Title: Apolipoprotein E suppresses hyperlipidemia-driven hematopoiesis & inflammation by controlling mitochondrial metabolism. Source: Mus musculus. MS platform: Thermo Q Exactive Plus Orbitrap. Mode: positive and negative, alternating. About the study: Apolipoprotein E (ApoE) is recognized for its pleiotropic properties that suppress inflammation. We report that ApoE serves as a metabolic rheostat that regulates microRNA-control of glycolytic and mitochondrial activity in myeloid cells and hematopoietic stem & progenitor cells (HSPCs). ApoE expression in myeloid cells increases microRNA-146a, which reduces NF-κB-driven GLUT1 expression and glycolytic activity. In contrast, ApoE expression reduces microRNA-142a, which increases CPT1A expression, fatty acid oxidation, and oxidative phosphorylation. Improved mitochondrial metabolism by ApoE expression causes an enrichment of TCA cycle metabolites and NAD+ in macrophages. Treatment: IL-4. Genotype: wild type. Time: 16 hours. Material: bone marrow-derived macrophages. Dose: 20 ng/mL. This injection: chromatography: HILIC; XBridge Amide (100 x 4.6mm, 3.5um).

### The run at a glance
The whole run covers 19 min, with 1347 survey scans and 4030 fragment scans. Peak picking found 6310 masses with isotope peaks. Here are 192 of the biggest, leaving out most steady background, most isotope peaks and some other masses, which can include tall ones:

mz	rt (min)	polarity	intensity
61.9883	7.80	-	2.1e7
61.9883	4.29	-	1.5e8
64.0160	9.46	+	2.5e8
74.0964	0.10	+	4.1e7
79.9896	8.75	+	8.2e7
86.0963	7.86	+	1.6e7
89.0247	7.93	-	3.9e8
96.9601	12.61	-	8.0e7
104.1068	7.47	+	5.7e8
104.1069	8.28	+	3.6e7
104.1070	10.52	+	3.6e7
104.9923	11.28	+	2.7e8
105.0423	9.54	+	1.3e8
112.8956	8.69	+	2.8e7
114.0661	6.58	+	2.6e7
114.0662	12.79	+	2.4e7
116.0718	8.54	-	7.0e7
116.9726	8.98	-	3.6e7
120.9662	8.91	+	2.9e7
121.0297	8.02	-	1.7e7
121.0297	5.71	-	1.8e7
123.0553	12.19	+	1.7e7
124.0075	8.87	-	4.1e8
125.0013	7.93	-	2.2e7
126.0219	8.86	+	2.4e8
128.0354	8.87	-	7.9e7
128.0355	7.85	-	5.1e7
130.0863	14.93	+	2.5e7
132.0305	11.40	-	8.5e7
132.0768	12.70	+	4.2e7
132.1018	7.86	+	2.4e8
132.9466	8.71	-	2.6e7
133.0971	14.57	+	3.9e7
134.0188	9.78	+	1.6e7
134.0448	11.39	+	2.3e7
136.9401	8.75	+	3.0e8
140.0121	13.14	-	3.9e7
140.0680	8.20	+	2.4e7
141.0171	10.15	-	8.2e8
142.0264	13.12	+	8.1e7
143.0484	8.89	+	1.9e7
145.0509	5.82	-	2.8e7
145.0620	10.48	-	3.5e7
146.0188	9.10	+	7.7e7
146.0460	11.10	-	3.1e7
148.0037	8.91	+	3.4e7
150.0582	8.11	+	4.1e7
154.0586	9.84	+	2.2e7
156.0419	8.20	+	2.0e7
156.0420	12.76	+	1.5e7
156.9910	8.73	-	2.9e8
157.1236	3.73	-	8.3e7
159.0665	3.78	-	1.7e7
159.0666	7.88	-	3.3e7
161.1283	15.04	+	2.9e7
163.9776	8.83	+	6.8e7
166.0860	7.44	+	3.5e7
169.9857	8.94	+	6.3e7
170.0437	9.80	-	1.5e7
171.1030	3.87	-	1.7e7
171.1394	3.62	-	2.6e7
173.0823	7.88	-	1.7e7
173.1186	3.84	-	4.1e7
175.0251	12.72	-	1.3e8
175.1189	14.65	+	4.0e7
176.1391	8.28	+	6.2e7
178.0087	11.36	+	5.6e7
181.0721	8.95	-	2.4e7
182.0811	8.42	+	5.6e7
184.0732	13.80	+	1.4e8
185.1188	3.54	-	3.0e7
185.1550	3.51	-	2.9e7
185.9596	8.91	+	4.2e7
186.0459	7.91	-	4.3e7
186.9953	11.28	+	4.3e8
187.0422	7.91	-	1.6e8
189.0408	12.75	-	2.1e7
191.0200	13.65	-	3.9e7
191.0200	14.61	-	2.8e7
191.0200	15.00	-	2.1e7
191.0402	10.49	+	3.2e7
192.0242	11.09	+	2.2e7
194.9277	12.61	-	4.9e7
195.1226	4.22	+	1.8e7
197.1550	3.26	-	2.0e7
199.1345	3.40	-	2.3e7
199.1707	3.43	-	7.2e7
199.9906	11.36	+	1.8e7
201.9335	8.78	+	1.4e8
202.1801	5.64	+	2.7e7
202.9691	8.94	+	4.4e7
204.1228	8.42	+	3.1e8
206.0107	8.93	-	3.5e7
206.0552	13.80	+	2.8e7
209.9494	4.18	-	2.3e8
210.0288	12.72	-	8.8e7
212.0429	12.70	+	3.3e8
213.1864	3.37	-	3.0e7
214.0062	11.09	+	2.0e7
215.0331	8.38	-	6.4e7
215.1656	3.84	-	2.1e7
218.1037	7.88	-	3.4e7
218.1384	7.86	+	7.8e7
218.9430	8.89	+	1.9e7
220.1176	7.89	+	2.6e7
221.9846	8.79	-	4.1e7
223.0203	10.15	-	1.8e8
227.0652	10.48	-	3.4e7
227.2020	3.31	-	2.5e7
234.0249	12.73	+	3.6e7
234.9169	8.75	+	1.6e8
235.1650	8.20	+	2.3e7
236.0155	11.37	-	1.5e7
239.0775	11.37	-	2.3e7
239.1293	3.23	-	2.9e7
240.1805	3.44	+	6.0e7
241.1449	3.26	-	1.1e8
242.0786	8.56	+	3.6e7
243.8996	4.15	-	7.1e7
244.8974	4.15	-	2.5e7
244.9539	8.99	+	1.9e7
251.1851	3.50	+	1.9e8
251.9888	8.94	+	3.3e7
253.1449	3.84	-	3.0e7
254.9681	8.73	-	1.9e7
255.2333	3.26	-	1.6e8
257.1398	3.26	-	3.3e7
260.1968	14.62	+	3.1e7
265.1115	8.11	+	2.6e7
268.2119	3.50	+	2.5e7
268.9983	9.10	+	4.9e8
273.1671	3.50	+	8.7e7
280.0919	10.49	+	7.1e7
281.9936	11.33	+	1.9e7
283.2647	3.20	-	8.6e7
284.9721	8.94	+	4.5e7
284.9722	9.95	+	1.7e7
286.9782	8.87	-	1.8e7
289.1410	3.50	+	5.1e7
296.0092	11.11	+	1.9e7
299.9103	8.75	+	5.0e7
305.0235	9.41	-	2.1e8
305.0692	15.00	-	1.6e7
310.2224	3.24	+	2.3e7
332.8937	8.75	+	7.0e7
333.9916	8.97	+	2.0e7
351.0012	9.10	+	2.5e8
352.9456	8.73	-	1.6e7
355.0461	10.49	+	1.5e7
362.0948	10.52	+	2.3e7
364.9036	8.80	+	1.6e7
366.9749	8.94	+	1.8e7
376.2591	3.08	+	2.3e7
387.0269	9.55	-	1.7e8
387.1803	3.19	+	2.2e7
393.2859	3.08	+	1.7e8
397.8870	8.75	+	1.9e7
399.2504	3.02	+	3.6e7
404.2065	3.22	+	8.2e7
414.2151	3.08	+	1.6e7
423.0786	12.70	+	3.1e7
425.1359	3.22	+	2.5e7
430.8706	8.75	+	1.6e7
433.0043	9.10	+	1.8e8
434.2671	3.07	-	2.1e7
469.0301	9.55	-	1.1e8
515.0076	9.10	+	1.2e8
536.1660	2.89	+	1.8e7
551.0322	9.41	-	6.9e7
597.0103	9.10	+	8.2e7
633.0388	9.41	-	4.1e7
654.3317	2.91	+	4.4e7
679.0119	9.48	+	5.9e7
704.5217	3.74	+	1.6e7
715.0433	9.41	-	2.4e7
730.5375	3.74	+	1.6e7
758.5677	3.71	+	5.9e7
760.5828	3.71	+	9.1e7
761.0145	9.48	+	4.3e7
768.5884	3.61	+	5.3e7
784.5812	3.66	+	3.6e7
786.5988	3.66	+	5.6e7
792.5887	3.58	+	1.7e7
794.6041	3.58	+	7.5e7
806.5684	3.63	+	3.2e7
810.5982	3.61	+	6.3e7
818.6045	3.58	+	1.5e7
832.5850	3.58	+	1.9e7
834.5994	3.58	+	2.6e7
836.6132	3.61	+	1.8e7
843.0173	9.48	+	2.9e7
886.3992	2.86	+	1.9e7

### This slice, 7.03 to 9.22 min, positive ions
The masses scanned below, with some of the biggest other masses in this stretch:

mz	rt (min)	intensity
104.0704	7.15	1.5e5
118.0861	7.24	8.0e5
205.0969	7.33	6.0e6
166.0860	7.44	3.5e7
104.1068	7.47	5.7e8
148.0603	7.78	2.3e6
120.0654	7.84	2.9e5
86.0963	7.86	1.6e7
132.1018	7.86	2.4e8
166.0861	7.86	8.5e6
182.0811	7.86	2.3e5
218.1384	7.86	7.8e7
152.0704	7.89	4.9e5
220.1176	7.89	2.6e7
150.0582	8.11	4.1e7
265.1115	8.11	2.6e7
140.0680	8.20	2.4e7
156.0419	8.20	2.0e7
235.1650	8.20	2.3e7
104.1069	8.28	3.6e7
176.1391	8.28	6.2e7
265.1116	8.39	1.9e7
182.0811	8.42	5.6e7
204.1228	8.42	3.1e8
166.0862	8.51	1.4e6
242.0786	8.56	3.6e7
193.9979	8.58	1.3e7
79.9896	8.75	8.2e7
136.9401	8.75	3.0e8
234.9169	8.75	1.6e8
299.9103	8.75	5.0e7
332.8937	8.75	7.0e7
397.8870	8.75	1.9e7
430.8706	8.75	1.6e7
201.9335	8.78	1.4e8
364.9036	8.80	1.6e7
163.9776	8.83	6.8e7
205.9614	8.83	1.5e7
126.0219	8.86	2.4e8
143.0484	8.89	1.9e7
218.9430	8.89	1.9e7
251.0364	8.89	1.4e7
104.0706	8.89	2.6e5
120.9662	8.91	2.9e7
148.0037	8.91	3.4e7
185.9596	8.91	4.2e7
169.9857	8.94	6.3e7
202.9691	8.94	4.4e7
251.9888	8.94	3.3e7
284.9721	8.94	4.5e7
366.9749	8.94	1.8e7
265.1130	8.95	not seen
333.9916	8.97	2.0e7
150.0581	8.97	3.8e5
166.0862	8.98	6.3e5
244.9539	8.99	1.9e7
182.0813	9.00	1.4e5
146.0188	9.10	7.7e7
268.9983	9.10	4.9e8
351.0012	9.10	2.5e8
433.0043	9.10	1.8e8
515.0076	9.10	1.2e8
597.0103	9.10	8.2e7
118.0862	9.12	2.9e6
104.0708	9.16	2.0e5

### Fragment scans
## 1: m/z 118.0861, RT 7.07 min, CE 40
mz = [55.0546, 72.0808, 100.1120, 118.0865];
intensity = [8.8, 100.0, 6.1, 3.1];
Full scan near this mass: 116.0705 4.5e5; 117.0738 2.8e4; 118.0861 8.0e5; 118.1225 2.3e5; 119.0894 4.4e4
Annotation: The ion is C5H12NO2+. (p = 1.00). Likely class: Carboxylic acids and derivatives.
Assigned peaks:
  118.0865 = C5H12NO2+ precursor
  72.0808 = C4H10N+ (CH2O2 lost)
  55.0546 = C4H7+ (CH5NO2 lost)

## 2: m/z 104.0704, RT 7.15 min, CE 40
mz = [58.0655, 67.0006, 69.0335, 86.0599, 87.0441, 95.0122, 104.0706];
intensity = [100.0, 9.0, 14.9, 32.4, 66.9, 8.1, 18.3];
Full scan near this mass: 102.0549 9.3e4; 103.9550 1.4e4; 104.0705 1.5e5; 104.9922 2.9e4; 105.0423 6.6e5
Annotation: C4H10NO2+; most likely C4H9NO2 as [M+H]+. No structure assigned. (p = 0.99).
Candidates for C4H9NO2 [M+H]+, with the chance of each:
  21% gamma-Aminobutyric acid, NCCCC(=O)O
  79% something else
Assigned peaks:
  104.0706 = C4H10NO2+ precursor
  87.0441 = C4H7O2+ (NH3 lost)
  86.0599 = C4H8NO+ (H2O lost)
  69.0335 = C4H5O+ (H2O + NH3 lost)
  58.0655 = C3H8N+ (CH2O2 lost)

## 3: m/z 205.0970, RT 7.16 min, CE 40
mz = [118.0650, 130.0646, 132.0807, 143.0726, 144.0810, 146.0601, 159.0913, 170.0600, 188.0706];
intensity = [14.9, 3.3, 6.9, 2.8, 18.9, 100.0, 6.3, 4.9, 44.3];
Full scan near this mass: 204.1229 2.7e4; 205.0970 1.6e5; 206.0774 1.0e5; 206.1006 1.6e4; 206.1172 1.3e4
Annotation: C11H12N2O2, seen as [M+H]+. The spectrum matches Tryptophan, NC(Cc1c[nH]c2ccccc12)C(=O)O (MSI level 2). Compound class: Organoheterocyclic compounds > Indoles and derivatives.
Assigned peaks:
  188.0706 = C11H10NO2+ (NH3 lost)
  170.0600 = C11H8NO+ (H2O + NH3 lost)
  159.0913 = C10H11N2+ tryptophan immonium
  146.0601 = C9H8NO+ (C2H5NO lost)
  144.0810 = C10H10N+ (CH3NO2 lost)
  132.0807 = C9H10N+ (C2H3NO2 lost)
  130.0646 = C9H8N+ indolylmethyl (quinolinium)
  118.0650 = C8H8N+ (C3H5NO2 lost)

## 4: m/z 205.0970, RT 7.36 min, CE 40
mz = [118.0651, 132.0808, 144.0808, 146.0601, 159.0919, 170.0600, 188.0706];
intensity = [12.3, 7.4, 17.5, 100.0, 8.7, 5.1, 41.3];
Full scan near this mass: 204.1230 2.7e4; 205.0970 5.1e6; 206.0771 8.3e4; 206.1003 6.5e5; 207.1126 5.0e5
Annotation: C11H12N2O2, seen as [M+H]+. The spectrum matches Tryptophan, NC(Cc1c[nH]c2ccccc12)C(=O)O (MSI level 2). Stereochemistry is not determined. (Organoheterocyclic compounds / Indoles and derivatives).
Assigned peaks:
  188.0706 = C11H10NO2+ (NH3 lost)
  170.0600 = C11H8NO+ (H2O + NH3 lost)
  159.0919 = C10H11N2+ tryptophan immonium
  146.0601 = C9H8NO+ (C2H5NO lost)
  144.0808 = C10H10N+ (CH3NO2 lost)
  132.0808 = C9H10N+ (C2H3NO2 lost)
  118.0651 = C8H8N+ (C3H5NO2 lost)

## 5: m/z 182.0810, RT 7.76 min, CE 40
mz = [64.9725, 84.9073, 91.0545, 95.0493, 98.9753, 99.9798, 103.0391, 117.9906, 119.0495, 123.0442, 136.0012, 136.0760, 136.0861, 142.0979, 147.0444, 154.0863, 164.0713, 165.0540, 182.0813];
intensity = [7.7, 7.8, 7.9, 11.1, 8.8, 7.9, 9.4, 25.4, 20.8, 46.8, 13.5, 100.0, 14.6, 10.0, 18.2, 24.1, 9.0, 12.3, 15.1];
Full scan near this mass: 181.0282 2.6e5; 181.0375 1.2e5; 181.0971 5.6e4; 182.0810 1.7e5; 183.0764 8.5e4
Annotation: [M+H]+ of C9H11NO3. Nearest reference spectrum Tyrosine, NC(Cc1ccc(O)cc1)C(=O)O; the fit is partial, so an isomer is as likely. Compound class: Organic acids and derivatives / Carboxylic acids and derivatives.
Assigned peaks:
  182.0813 = C9H12NO3+ precursor
  165.0540 = C9H9O3+ (NH3 lost)
  147.0444 = C9H7O2+ (H2O + NH3 lost)
  136.0760 = C8H10NO+ (CH2O2 lost)
  123.0442 = C7H7O2+ (C2H5NO lost)
  119.0495 = C8H7O+ (CH5NO2 lost)
  95.0493 = C6H7O+ (C3H5NO2 lost)
  91.0545 = C7H7+ (C2H5NO3 lost)

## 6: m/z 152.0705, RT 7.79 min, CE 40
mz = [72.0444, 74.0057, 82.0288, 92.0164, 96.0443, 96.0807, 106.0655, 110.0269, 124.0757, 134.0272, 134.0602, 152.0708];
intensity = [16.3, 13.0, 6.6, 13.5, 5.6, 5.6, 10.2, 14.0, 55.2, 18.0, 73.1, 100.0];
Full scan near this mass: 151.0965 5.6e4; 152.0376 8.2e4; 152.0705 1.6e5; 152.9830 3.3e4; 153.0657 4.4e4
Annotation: The ion is C8H10NO2+. (p = 1.00).
Assigned peaks:
  152.0708 = C8H10NO2+ precursor
  134.0602 = C8H8NO+ (H2O lost)
  124.0757 = C7H10NO+ (CO lost)
  106.0655 = C7H8N+ (CH2O2 lost)
  96.0807 = C6H10N+ (C2O2 lost)
  96.0443 = C5H6NO+ (C3H4O lost)
  82.0288 = C4H4NO+ (C4H6O lost)
  72.0444 = C3H6NO+ (C5H4O lost)

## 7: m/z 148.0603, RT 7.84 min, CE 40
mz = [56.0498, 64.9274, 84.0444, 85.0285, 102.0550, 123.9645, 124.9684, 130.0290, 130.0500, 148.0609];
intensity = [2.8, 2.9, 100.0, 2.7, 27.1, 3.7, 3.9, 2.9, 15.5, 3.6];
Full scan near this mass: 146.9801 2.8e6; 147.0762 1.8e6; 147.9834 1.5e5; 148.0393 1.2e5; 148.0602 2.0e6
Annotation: Neutral formula C5H9NO4 ([M+H]+); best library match glutamic acid, SMILES NC(CCC(=O)O)C(=O)O. Compound class: Organic acids and derivatives / Carboxylic acids and derivatives.
Assigned peaks:
  148.0609 = C5H10NO4+ precursor
  130.0500 = C5H8NO3+ (H2O lost)
  102.0550 = C4H8NO2+ (CH2O2 lost)
  85.0285 = C4H5O2+ (CH5NO2 lost)
  84.0444 = C4H6NO+ (CH2O2 + H2O lost)
  56.0498 = C3H6N+ (C2H4O4 lost)

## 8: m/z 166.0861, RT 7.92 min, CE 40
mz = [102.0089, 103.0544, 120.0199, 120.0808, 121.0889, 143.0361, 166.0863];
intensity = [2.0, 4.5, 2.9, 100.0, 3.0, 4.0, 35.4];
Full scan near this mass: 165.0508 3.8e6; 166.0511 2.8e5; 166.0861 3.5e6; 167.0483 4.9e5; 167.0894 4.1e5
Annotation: The ion is C9H12NO2+. (p = 1.00). Likely class: Carboxylic acids and derivatives.
Assigned peaks:
  166.0863 = C9H12NO2+ precursor
  120.0808 = C8H10N+ (CH2O2 lost)
  103.0544 = C8H7+ (CH5NO2 lost)

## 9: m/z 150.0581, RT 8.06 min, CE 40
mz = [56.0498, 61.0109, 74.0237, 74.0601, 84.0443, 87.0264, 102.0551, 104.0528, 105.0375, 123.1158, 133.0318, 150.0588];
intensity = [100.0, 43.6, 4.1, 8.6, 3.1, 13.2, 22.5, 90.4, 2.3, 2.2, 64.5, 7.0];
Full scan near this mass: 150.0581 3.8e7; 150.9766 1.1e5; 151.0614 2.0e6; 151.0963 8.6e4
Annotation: Neutral formula C5H11NO2S ([M+H]+); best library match Methionine, SMILES CSCCC(N)C(=O)O. Isomers are not excluded. Class: Organic acids and derivatives > Carboxylic acids and derivatives.
Assigned peaks:
  150.0588 = C5H12NO2S+ precursor
  133.0318 = C5H9O2S+ (NH3 lost)
  105.0375 = C4H9OS+ (CH3NO lost)
  104.0528 = C4H10NS+ (CH2O2 lost)
  102.0551 = C4H8NO2+ (CH4S lost)
  87.0264 = C4H7S+ (CH5NO2 lost)
  84.0443 = C4H6NO+
  74.0601 = C3H8NO+ (C2H4OS lost)
  74.0237 = C2H4NO2+ (C3H8S lost)
  61.0109 = C2H5S+ (C3H7NO2 lost)
  56.0498 = C3H6N+ (C2H6O2S lost)

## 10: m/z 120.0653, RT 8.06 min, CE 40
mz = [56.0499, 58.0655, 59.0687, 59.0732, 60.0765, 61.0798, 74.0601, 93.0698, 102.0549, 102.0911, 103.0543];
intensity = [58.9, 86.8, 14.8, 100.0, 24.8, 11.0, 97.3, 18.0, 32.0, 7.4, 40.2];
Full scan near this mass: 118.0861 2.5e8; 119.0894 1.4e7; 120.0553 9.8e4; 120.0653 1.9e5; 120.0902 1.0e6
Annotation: C4H10NO3+; most likely C4H9NO3 as [M+H]+. No structure assigned. (p = 0.94). Likely class: Carboxylic acids and derivatives.
Candidates for C4H9NO3 [M+H]+, with the chance of each:
  38% threonine, CC(O)C(N)C(=O)O
  4% N-Methylserine, CNC(CO)C(=O)O
  58% something else
Assigned peaks:
  102.0549 = C4H8NO2+ (H2O lost)
  74.0601 = C3H8NO+ (CH2O2 lost)
  58.0655 = C3H8N+ (CH2O3 lost)
  56.0499 = C3H6N+ (CH2O2 + H2O lost)

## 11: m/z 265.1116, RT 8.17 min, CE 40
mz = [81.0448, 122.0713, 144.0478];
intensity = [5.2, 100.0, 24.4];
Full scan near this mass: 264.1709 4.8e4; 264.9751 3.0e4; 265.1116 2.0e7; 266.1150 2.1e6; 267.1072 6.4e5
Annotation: The ion is C12H17N4OS+. (p = 1.00). Likely class: Diazines.
Assigned peaks:
  144.0478 = C6H10NOS+
  122.0713 = C6H8N3+
  81.0448 = C4H5N2+

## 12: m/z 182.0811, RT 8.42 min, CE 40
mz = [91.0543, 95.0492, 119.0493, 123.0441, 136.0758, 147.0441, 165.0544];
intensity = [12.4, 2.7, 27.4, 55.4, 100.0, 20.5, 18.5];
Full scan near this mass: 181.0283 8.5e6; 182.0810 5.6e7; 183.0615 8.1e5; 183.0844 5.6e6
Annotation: Tyrosine, C9H11NO3, [M+H]+, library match (level 2). SMILES O=C(O)C(N)Cc1ccc(O)cc1 Stereochemistry is not determined. Compound class: Organic acids and derivatives / Carboxylic acids and derivatives.
Assigned peaks:
  165.0544 = C9H9O3+ (NH3 lost)
  147.0441 = C9H7O2+ (H2O + NH3 lost)
  136.0758 = C8H10NO+ (CH2O2 lost)
  123.0441 = C7H7O2+ (C2H5NO lost)
  119.0493 = C8H7O+ (CH5NO2 lost)
  95.0492 = C6H7O+ (C3H5NO2 lost)
  91.0543 = C7H7+ (C2H5NO3 lost)

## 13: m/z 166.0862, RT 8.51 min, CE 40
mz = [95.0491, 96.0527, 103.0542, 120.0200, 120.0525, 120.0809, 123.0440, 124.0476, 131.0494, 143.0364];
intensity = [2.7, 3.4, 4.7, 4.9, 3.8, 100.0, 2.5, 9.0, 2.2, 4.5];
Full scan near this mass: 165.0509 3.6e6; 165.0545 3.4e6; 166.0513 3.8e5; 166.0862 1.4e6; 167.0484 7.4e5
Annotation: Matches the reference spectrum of Phenylalanine. Formula C9H11NO2, ion [M+H]+, structure NC(Cc1ccccc1)C(=O)O. Regioisomers cannot be ruled out by MS2. Compound class: Organic acids and derivatives > Carboxylic acids and derivatives.
Assigned peaks:
  131.0494 = C9H7O+ (H2O + NH3 lost)
  120.0809 = C8H10N+ (CH2O2 lost)
  103.0542 = C8H7+ (CH5NO2 lost)

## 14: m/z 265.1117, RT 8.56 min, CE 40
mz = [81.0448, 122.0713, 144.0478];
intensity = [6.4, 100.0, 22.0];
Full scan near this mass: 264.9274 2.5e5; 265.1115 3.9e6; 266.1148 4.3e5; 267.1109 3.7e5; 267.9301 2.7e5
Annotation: The ion is C12H17N4OS+. (p = 1.00). Likely class: Diazines.
Assigned peaks:
  144.0478 = C6H10NOS+
  122.0713 = C6H8N3+
  81.0448 = C4H5N2+

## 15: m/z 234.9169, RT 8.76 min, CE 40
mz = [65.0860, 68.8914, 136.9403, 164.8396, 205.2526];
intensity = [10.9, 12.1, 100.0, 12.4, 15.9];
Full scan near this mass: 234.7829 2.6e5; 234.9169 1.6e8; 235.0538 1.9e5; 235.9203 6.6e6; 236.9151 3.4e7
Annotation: Likely inorganic or metal-containing ion. (p = 0.65)

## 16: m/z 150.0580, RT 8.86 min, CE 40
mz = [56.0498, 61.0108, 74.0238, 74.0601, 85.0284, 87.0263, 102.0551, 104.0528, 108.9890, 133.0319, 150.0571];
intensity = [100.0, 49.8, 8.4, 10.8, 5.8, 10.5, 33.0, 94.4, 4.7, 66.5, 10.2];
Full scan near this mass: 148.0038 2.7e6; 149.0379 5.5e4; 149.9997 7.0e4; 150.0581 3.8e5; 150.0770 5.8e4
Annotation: [M+H]+ of Methionine (C5H11NO2S); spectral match. O=C(O)C(N)CCSC. Compound class: Organic acids and derivatives / Carboxylic acids and derivatives.
Assigned peaks:
  150.0571 = C5H12NO2S+ precursor
  133.0319 = C5H9O2S+ (NH3 lost)
  104.0528 = C4H10NS+ (CH2O2 lost)
  102.0551 = C4H8NO2+ (CH4S lost)
  87.0263 = C4H7S+ (CH5NO2 lost)
  85.0284 = C4H5O2+
  74.0601 = C3H8NO+ (C2H4OS lost)
  74.0238 = C2H4NO2+ (C3H8S lost)
  61.0108 = C2H5S+ (C3H7NO2 lost)
  56.0498 = C3H6N+ (C2H6O2S lost)

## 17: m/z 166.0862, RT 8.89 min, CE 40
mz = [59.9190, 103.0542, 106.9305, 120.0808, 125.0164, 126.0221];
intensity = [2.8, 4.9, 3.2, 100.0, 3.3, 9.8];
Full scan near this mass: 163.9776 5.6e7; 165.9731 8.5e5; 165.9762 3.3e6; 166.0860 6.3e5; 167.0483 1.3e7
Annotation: C9H12NO2+; most likely C9H11NO2 as [M+H]+. No structure assigned. (p = 0.97).
Candidates for C9H11NO2 [M+H]+, with the chance of each:
  47% Phenylalanine, NC(Cc1ccccc1)C(=O)O
  53% something else
Assigned peaks:
  120.0808 = C8H10N+ (CH2O2 lost)
  103.0542 = C8H7+ (CH5NO2 lost)

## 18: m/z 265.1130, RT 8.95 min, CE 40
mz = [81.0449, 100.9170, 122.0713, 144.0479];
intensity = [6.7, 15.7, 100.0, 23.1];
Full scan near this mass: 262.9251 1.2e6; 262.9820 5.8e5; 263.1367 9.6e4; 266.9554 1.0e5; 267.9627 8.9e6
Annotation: The ion is C12H17N4OS+. (p = 1.00). Likely class: Diazines.
Assigned peaks:
  144.0479 = C6H10NOS+
  122.0713 = C6H8N3+
  81.0449 = C4H5N2+

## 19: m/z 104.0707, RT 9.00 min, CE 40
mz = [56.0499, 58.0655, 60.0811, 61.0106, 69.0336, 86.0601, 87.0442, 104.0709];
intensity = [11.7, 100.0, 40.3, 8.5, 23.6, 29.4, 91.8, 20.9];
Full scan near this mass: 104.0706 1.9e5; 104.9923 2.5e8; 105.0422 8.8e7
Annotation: C4H10NO2+; most likely C4H9NO2 as [M+H]+. No structure assigned. (p = 0.88).
Assigned peaks:
  104.0709 = C4H10NO2+ precursor
  87.0442 = C4H7O2+ (NH3 lost)
  86.0601 = C4H8NO+ (H2O lost)
  69.0336 = C4H5O+ (H2O + NH3 lost)
  60.0811 = C3H10N+ (CO2 lost)
  58.0655 = C3H8N+ (CH2O2 lost)
  56.0499 = C3H6N+ (CH4O2 lost)

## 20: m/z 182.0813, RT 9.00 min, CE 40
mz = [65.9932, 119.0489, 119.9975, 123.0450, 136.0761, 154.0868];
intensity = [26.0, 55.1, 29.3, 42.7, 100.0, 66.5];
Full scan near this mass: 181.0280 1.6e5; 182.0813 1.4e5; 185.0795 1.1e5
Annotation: C9H12NO3+; most likely C9H11NO3 as [M+H]+. No structure assigned. (p = 0.95).
Assigned peaks:
  154.0868 = C8H12NO2+ (CO lost)
  136.0761 = C8H10NO+ (CH2O2 lost)
  123.0450 = C7H7O2+ (C2H5NO lost)
  119.0489 = C8H7O+ (CH5NO2 lost)

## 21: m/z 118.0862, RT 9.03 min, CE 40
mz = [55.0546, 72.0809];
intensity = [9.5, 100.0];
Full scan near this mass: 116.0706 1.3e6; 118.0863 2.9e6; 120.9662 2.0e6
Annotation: The ion is C5H12NO2+. (p = 1.00). Likely class: Carboxylic acids and derivatives.
Assigned peaks:
  72.0809 = C4H10N+ (CH2O2 lost)
  55.0546 = C4H7+ (CH5NO2 lost)

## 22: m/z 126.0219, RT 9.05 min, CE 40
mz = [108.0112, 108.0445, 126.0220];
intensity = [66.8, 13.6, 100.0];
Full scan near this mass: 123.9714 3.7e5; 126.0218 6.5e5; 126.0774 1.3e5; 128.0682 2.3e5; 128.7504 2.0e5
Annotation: C2H7NO3S, seen as [M+H]+; assigned to Taurine, NCCS(=O)(=O)O. (p = 0.91). Likely class: Organic sulfonic acids and derivatives.
Candidates for C2H7NO3S [M+H]+, with the chance of each:
  91% Taurine, NCCS(=O)(=O)O
  9% something else
Assigned peaks:
  126.0220 = C2H8NO3S+ precursor
  108.0112 = C2H6NO2S+ (H2O lost)

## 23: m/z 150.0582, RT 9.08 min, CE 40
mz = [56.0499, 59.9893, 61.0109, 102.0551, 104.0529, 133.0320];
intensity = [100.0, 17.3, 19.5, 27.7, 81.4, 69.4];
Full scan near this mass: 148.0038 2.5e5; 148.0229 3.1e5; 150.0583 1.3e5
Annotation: [M+H]+, C5H11NO2S, C(N)(CCSC)C(=O)O, Methionine [level 2] Stereochemistry is not determined. Belongs to Organic acids and derivatives / Carboxylic acids and derivatives.
Assigned peaks:
  133.0320 = C5H9O2S+ (NH3 lost)
  104.0529 = C4H10NS+ (CH2O2 lost)
  102.0551 = C4H8NO2+ (CH4S lost)
  61.0109 = C2H5S+ (C3H7NO2 lost)
  56.0499 = C3H6N+ (C2H6O2S lost)

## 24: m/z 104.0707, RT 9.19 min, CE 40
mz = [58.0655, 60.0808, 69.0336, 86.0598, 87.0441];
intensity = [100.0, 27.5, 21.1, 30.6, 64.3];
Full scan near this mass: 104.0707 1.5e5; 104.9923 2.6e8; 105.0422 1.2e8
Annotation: C4H10NO2+; most likely C4H9NO2 as [M+H]+. No structure assigned. (p = 0.88).
Assigned peaks:
  87.0441 = C4H7O2+ (NH3 lost)
  86.0598 = C4H8NO+ (H2O lost)
  69.0336 = C4H5O+ (H2O + NH3 lost)
  60.0808 = C3H10N+ (CO2 lost)
  58.0655 = C3H8N+ (CH2O2 lost)

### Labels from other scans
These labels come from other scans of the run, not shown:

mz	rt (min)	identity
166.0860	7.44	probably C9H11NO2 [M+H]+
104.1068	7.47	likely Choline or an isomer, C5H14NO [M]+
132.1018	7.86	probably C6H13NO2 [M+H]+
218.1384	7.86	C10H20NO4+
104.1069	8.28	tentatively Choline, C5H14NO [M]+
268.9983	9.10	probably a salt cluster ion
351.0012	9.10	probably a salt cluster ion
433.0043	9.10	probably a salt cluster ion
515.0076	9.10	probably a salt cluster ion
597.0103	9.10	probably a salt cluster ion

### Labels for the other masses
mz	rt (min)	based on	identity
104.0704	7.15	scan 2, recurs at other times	probably C4H9NO2 [M+H]+ (perhaps background, or a peak's tail)
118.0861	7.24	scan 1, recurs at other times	C5H12NO2+ (perhaps background, or a peak's tail)
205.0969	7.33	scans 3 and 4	putatively Tryptophan, C11H12N2O2 [M+H]+
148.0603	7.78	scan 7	putatively glutamic acid, C5H9NO4 [M+H]+
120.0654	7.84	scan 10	probably C4H9NO3 [M+H]+
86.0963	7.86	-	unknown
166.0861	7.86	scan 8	C9H12NO2+
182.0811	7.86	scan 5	tentatively Tyrosine or an isomer, C9H11NO3 [M+H]+
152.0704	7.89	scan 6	C8H10NO2+
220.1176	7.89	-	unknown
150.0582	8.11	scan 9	putatively Methionine, C5H11NO2S [M+H]+
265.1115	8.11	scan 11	C12H17N4OS+
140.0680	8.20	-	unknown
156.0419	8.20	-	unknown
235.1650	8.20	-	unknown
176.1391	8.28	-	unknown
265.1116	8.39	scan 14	C12H17N4OS+
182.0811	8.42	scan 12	putatively Tyrosine, C9H11NO3 [M+H]+
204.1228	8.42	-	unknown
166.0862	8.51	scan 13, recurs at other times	putatively Phenylalanine, C9H11NO2 [M+H]+ (perhaps background, or a peak's tail)
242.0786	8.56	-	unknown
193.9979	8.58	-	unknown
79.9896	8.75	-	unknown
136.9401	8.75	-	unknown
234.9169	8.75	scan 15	probably an inorganic or metal-containing ion
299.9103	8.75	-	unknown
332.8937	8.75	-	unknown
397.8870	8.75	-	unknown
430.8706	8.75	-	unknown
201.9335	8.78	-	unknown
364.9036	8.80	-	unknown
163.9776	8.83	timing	probably [M+K]+ of the molecule that gives 126.0219 (Taurine)
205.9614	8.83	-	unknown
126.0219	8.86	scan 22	Taurine, C2H7NO3S [M+H]+
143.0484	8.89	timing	probably [M+NH4]+ of the molecule that gives 126.0219 (Taurine)
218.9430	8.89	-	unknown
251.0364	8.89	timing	probably [2M+H]+ of the molecule that gives 126.0219 (Taurine)
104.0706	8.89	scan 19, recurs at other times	probably C4H9NO2 [M+H]+ (perhaps background, or a peak's tail)
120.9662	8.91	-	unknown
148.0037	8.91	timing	probably [M+Na]+ of the molecule that gives 126.0219 (Taurine)
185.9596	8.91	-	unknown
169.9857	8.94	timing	probably [M+2Na-H]+ of the molecule that gives 126.0219 (Taurine)
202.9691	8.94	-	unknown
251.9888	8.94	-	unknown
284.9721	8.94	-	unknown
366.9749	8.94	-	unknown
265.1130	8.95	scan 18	C12H17N4OS+ (not in the survey scan, so doubtful)
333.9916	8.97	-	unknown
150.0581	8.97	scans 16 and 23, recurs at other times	putatively Methionine, C5H11NO2S [M+H]+ (perhaps background, or a peak's tail)
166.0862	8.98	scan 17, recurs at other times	probably C9H11NO2 [M+H]+ (perhaps background, or a peak's tail)
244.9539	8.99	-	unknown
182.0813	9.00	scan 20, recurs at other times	probably C9H11NO3 [M+H]+ (perhaps background, or a peak's tail)
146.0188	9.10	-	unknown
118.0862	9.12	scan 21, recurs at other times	C5H12NO2+ (perhaps background, or a peak's tail)
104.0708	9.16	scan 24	probably C4H9NO2 [M+H]+

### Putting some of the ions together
- At 8.86 min, 6 masses probably come from one molecule, Taurine (C2H7NO3S): 126.0219 [M+H]+, 148.0037 [M+Na]+, 143.0484 [M+NH4]+, 163.9776 [M+K]+, 169.9857 [M+2Na-H]+ and 251.0364 [2M+H]+.